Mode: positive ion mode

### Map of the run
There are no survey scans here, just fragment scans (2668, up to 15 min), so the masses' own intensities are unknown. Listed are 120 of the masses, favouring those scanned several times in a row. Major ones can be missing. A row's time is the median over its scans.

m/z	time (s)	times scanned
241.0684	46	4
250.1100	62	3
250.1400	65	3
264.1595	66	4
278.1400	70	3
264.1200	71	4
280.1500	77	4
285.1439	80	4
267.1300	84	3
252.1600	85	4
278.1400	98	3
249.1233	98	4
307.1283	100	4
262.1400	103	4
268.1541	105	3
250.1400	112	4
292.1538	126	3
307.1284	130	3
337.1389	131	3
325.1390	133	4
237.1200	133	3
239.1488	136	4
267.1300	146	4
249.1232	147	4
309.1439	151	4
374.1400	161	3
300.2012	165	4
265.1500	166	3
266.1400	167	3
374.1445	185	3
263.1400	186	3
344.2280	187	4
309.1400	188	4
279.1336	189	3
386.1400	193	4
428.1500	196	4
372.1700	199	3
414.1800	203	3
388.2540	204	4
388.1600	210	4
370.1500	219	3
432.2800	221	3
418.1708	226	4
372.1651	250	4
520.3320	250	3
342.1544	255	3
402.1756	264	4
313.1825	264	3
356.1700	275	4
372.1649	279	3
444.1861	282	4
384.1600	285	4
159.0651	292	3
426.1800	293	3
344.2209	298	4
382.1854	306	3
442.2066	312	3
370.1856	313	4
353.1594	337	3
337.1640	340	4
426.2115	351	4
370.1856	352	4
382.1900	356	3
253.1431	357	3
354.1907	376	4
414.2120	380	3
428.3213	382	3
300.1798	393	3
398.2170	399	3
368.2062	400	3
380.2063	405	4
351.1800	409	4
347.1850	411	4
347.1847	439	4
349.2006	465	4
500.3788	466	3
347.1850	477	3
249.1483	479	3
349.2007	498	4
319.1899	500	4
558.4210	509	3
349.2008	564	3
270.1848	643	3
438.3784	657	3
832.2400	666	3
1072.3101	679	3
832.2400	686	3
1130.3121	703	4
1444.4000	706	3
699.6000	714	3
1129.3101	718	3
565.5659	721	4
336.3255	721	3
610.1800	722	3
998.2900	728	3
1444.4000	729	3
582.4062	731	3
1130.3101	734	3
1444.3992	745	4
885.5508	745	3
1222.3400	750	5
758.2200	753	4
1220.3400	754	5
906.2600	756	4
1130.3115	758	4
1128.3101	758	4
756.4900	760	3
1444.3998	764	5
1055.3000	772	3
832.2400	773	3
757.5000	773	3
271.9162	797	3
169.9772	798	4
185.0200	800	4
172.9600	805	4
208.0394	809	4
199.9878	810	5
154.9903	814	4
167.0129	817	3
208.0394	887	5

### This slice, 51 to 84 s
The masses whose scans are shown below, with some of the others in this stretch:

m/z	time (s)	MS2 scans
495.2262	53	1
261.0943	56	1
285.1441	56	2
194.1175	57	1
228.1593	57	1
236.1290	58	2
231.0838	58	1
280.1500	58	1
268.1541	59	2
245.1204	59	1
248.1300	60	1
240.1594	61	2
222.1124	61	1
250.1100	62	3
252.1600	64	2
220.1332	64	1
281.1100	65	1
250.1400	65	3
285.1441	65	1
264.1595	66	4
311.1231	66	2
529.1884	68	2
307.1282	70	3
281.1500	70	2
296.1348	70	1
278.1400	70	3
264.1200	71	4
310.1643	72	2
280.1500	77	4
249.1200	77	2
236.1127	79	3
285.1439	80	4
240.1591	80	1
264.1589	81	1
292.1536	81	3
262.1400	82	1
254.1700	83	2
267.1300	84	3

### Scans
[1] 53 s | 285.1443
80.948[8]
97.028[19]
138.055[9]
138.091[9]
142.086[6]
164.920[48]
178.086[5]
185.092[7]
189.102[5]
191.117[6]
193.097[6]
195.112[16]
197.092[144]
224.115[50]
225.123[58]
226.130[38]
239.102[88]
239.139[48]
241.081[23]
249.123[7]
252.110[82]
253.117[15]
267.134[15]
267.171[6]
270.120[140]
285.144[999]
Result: Likely Palythene, CC=CNC1=C(OC)C(=NCC(=O)O)CC(O)(CO)C1 (C13H20N2O5, [M+H]+). Confidence 0.75.
Peak formulas, by exact mass: 285.144 C13H21N2O5+ (precursor) | 270.120 C12H18N2O5+• | 267.134 C13H19N2O4+ (loss of H2O) | 253.117 C12H17N2O4+ (loss of CH4O) | 252.110 C12H16N2O4+• | 249.123 C13H17N2O3+ (loss of 2 H2O) | 241.081 C10H13N2O5+ (loss of C3H8) | 239.139 C12H19N2O3+ (loss of CH2O2) | 239.102 C11H15N2O4+ (loss of C2H6O) | 226.130 C11H18N2O3+• | 225.123 C11H17N2O3+ (*N=C1CC(O)(CO)CC(NC=CC)=C1OC) | 224.115 C11H16N2O3+• | 197.092 C9H13N2O3+ (loss of C4H8O2) | 195.112 C10H15N2O2+ (loss of C3H6O3) | 193.097 C10H13N2O2+ (loss of C3H8O3) | 191.117 C11H15N2O+ (loss of C2H6O4) | 185.092 C8H13N2O3+ (loss of C5H8O2) | 138.091 C8H12NO+ (loss of C5H9NO4) | 138.055 C7H8NO2+ (loss of C6H13NO3) | 97.028 C5H5O2+ (loss of C8H16N2O3)
Structure candidates for C13H20N2O5 [M+H]+, most likely first: Palythene, CC=CNC1=C(OC)C(=NCC(=O)O)CC(O)(CO)C1: 75% | not listed: 25%

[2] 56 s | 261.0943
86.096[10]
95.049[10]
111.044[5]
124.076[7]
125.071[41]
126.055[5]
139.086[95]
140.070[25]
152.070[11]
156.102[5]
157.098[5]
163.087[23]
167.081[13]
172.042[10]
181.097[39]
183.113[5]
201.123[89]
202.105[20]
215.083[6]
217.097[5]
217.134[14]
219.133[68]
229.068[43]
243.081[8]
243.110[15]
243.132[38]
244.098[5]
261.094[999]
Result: Neutral losses: CH4O to 229.068. Small ions: 167.081 C8H11N2O2+, 152.070 C8H10NO2+, 140.070 C7H10NO2+, 139.086 C7H11N2O+, 126.055 C6H8NO2+, 125.071 C6H9N2O+, 124.076 C7H10NO+, 111.044 C6H7O2+, 95.049 C6H7O+, 86.096 C5H12N+. No confident formula. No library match.

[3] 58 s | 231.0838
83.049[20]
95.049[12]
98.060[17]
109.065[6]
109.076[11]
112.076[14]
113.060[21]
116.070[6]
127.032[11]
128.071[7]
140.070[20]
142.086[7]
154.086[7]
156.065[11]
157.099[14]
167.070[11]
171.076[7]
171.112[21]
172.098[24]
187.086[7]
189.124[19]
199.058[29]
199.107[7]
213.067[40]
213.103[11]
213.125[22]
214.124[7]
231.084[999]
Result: Best ion formula, uncertain: C8H16NaO6+.

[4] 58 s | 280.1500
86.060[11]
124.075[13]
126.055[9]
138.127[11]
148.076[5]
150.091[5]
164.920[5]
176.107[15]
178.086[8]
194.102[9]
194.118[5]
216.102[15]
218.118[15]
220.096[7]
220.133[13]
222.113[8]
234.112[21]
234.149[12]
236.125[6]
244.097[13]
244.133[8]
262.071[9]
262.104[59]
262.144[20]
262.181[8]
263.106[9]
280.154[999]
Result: Small ions: 138.127 C9H16N+, 126.055 C6H8NO2+, 124.075 C7H10NO+, 86.060 C4H8NO+. No confident formula. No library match.

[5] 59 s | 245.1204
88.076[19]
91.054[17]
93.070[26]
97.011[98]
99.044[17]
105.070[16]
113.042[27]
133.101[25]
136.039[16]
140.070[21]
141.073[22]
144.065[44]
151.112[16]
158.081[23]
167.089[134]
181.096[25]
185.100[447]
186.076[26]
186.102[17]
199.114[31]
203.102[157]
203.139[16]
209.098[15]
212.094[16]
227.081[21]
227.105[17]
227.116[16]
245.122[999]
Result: Neutral losses: C2H4O2 to 185.100. Small ions: 93.070 C7H9+. No confident formula. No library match.

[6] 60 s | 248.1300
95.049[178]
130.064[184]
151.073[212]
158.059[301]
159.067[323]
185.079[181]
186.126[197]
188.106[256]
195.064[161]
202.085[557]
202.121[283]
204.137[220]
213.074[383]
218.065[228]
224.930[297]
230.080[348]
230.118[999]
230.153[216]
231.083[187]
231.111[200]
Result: Reads as calcium adduct ion (CaC11H23NONa+). Confidence 0.53.

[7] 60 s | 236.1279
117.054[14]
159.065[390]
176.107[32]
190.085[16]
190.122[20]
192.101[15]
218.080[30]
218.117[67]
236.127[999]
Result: Best ion formula, uncertain: C13H18NO3+.

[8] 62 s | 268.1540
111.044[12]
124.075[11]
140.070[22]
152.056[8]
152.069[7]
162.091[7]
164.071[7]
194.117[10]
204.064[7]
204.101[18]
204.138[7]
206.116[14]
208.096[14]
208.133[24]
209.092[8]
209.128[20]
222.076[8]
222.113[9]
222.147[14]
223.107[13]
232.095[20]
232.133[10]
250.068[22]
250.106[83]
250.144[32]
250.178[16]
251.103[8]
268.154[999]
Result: Ion formula C14H22NO4+; adduct and structure open.

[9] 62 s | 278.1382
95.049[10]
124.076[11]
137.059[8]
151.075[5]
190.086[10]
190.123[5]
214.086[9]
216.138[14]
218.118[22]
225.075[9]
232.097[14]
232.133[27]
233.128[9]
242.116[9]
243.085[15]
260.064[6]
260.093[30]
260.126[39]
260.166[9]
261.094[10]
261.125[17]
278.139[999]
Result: Ion formula C15H20NO4+; adduct and structure open.

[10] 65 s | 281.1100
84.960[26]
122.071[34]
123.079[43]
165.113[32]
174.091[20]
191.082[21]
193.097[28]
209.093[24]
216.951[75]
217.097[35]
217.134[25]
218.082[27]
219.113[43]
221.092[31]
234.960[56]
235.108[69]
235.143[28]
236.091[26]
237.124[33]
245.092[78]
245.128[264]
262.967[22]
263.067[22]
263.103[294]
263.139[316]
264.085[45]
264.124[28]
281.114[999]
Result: Best ion formula, uncertain: C13H17N2O5+.

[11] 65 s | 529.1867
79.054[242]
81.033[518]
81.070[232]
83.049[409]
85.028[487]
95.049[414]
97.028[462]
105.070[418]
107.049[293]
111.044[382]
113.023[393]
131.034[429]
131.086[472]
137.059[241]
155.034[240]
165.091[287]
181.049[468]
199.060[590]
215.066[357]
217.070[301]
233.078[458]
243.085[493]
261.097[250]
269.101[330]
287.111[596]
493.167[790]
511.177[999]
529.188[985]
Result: Neutral losses: H2O to 511.177, 2 H2O to 493.167. Small ions: 155.034 C7H7O4+, 131.086 C10H11+, 131.034 C5H7O4+, 113.023 C5H5O3+, 111.044 C6H7O2+, 107.049 C7H7O+, 105.070 C8H9+, 97.028 C5H5O2+, 95.049 C6H7O+, 85.028 C4H5O2+, 83.049 C5H7O+, 81.070 C6H9+, 81.033 C5H5O+, 79.054 C6H7+. No confident formula. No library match.

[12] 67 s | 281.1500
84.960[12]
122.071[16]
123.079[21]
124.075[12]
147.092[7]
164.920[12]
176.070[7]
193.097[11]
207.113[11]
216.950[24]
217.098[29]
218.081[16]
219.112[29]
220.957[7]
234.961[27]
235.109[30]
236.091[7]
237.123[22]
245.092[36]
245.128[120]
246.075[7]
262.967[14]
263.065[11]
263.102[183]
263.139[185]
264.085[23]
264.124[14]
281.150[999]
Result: Best ion formula, uncertain: C14H21N2O4+. Another ion of the same compound would help confirm this.

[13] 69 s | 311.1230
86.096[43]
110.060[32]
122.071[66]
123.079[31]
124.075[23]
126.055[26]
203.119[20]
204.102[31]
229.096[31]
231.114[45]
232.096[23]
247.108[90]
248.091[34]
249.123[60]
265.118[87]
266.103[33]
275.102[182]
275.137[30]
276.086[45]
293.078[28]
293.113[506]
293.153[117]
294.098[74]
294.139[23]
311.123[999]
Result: C14H19N2O6+; most likely C14H18N2O6 as [M+H]+. No structure assigned. Confidence 0.87.
Peak formulas, by exact mass: 311.123 C14H19N2O6+ (precursor) | 293.113 C14H17N2O5+ (loss of H2O) | 276.086 C14H14NO5+ (loss of H2O + NH3) | 275.102 C14H15N2O4+ (loss of 2 H2O) | 265.118 C13H17N2O4+ (loss of CH2O2) | 249.123 C13H17N2O3+ (loss of CH2O3) | 248.091 C13H14NO4+ (loss of CH5NO2) | 232.096 C13H14NO3+ (loss of CH5NO3) | 229.096 C13H13N2O2+ | 204.102 C12H14NO2+ (loss of C2H5NO4) | 126.055 C6H8NO2+ (loss of C8H11NO4) | 124.075 C7H10NO+ (loss of C7H9NO5) | 123.079 C8H11O+ (loss of C6H8N2O5) | 110.060 C6H8NO+ | 86.096 C5H12N+

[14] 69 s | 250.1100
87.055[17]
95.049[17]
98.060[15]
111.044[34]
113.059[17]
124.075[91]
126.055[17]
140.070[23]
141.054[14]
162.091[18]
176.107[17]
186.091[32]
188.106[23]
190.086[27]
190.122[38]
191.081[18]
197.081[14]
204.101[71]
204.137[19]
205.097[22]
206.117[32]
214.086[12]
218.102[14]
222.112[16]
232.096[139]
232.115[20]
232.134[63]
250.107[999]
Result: Reads as calcium adduct ion (CaC10H18N4O+). Confidence 0.53.

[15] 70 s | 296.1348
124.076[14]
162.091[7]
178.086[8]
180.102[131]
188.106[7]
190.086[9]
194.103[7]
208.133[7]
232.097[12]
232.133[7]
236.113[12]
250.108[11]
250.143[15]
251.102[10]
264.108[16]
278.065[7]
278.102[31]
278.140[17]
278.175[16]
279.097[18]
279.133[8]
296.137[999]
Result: Neutral losses: CH4O to 264.108. Small ions: 124.076 C7H10NO+. No confident formula. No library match.

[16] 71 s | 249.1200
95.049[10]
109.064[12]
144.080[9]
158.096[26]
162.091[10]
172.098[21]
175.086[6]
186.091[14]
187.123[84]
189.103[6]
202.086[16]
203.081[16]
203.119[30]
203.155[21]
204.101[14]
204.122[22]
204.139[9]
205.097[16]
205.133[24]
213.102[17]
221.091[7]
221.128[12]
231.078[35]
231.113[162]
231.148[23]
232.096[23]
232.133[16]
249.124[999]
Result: Small ions: 109.064 C7H9O+, 95.049 C6H7O+. No confident formula. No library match.

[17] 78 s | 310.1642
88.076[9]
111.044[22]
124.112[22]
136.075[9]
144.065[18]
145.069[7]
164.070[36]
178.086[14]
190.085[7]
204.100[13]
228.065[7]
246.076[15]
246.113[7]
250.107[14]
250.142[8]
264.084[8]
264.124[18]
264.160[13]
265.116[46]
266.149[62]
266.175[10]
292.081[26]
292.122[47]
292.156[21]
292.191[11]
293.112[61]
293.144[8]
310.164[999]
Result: Best ion formula, uncertain: C16H24NO5+. Another ion of the same compound would help confirm this.

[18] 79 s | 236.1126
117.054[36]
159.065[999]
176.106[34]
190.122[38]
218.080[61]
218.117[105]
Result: Likely triacetin, CC(=O)OCC(COC(C)=O)OC(C)=O (C9H14O6, [M+NH4]+). Confidence 0.81.
Peak formulas, by exact mass: 159.065 C7H11O4+ (loss of C2H7NO2)
Structure candidates for C9H14O6 [M+NH4]+, most likely first: triacetin, CC(=O)OCC(COC(C)=O)OC(C)=O: 81% | 1,1-diacetyloxypropan-2-yl acetate, CC(=O)OC(C)C(OC(C)=O)OC(C)=O: 4% | not listed: 15%

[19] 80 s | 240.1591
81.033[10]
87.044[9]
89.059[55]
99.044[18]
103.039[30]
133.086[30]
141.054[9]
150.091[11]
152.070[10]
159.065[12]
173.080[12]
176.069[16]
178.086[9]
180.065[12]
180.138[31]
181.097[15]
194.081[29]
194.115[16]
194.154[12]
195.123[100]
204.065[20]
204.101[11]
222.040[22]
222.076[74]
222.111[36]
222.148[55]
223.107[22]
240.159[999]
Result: Ion formula C13H22NO3+; adduct and structure open. A better scan would help confirm this.

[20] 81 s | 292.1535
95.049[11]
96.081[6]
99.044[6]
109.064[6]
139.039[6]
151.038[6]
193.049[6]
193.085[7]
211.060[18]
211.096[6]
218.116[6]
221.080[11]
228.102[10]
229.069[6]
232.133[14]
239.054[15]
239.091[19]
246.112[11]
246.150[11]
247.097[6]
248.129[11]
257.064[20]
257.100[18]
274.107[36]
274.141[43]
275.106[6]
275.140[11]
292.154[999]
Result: Ion formula C16H22NO4+; adduct and structure open.

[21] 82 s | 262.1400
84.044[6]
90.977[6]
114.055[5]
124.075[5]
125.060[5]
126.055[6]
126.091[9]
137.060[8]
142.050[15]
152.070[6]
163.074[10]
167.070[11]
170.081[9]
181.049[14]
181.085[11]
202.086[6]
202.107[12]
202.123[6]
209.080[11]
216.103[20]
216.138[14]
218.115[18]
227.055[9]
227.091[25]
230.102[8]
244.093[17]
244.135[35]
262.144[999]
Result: Small ions: 170.081 C8H12NO3+, 167.070 C9H11O3+, 152.070 C8H10NO2+, 142.050 C6H8NO3+, 137.060 C8H9O2+, 126.091 C7H12NO+, 126.055 C6H8NO2+, 125.060 C7H9O2+, 124.075 C7H10NO+, 114.055 C5H8NO2+, 84.044 C4H6NO+. No confident formula. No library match.

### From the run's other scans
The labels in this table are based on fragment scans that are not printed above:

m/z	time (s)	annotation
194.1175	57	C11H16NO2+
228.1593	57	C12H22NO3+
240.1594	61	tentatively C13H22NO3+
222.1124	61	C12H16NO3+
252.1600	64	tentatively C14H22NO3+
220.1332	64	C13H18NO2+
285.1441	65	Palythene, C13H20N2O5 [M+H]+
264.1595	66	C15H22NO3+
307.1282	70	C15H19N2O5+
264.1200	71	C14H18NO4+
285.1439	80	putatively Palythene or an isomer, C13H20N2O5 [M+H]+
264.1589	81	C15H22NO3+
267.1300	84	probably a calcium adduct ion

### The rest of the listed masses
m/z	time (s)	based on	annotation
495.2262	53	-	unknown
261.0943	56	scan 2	unknown
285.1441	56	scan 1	likely Palythene, C13H20N2O5 [M+H]+
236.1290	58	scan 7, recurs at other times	tentatively C13H18NO3+ (perhaps background, or a peak's tail)
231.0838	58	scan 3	tentatively C8H16NaO6+
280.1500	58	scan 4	unknown
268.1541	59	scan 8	probably C14H22NO4+
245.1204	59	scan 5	unknown
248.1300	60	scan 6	probably a calcium adduct ion
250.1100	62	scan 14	probably a calcium adduct ion
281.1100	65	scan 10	tentatively C13H17N2O5+
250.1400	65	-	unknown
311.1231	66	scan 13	probably C14H18N2O6 [M+H]+
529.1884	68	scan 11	unknown
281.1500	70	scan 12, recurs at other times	tentatively C14H21N2O4+ (perhaps background, or a peak's tail)
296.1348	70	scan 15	unknown
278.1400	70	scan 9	probably C15H20NO4+
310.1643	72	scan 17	tentatively C16H24NO5+
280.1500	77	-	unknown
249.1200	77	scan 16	unknown
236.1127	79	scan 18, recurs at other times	likely triacetin, C9H14O6 [M+NH4]+ (perhaps background, or a peak's tail)
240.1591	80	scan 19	probably C13H22NO3+
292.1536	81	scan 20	probably C16H22NO4+
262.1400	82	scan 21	unknown
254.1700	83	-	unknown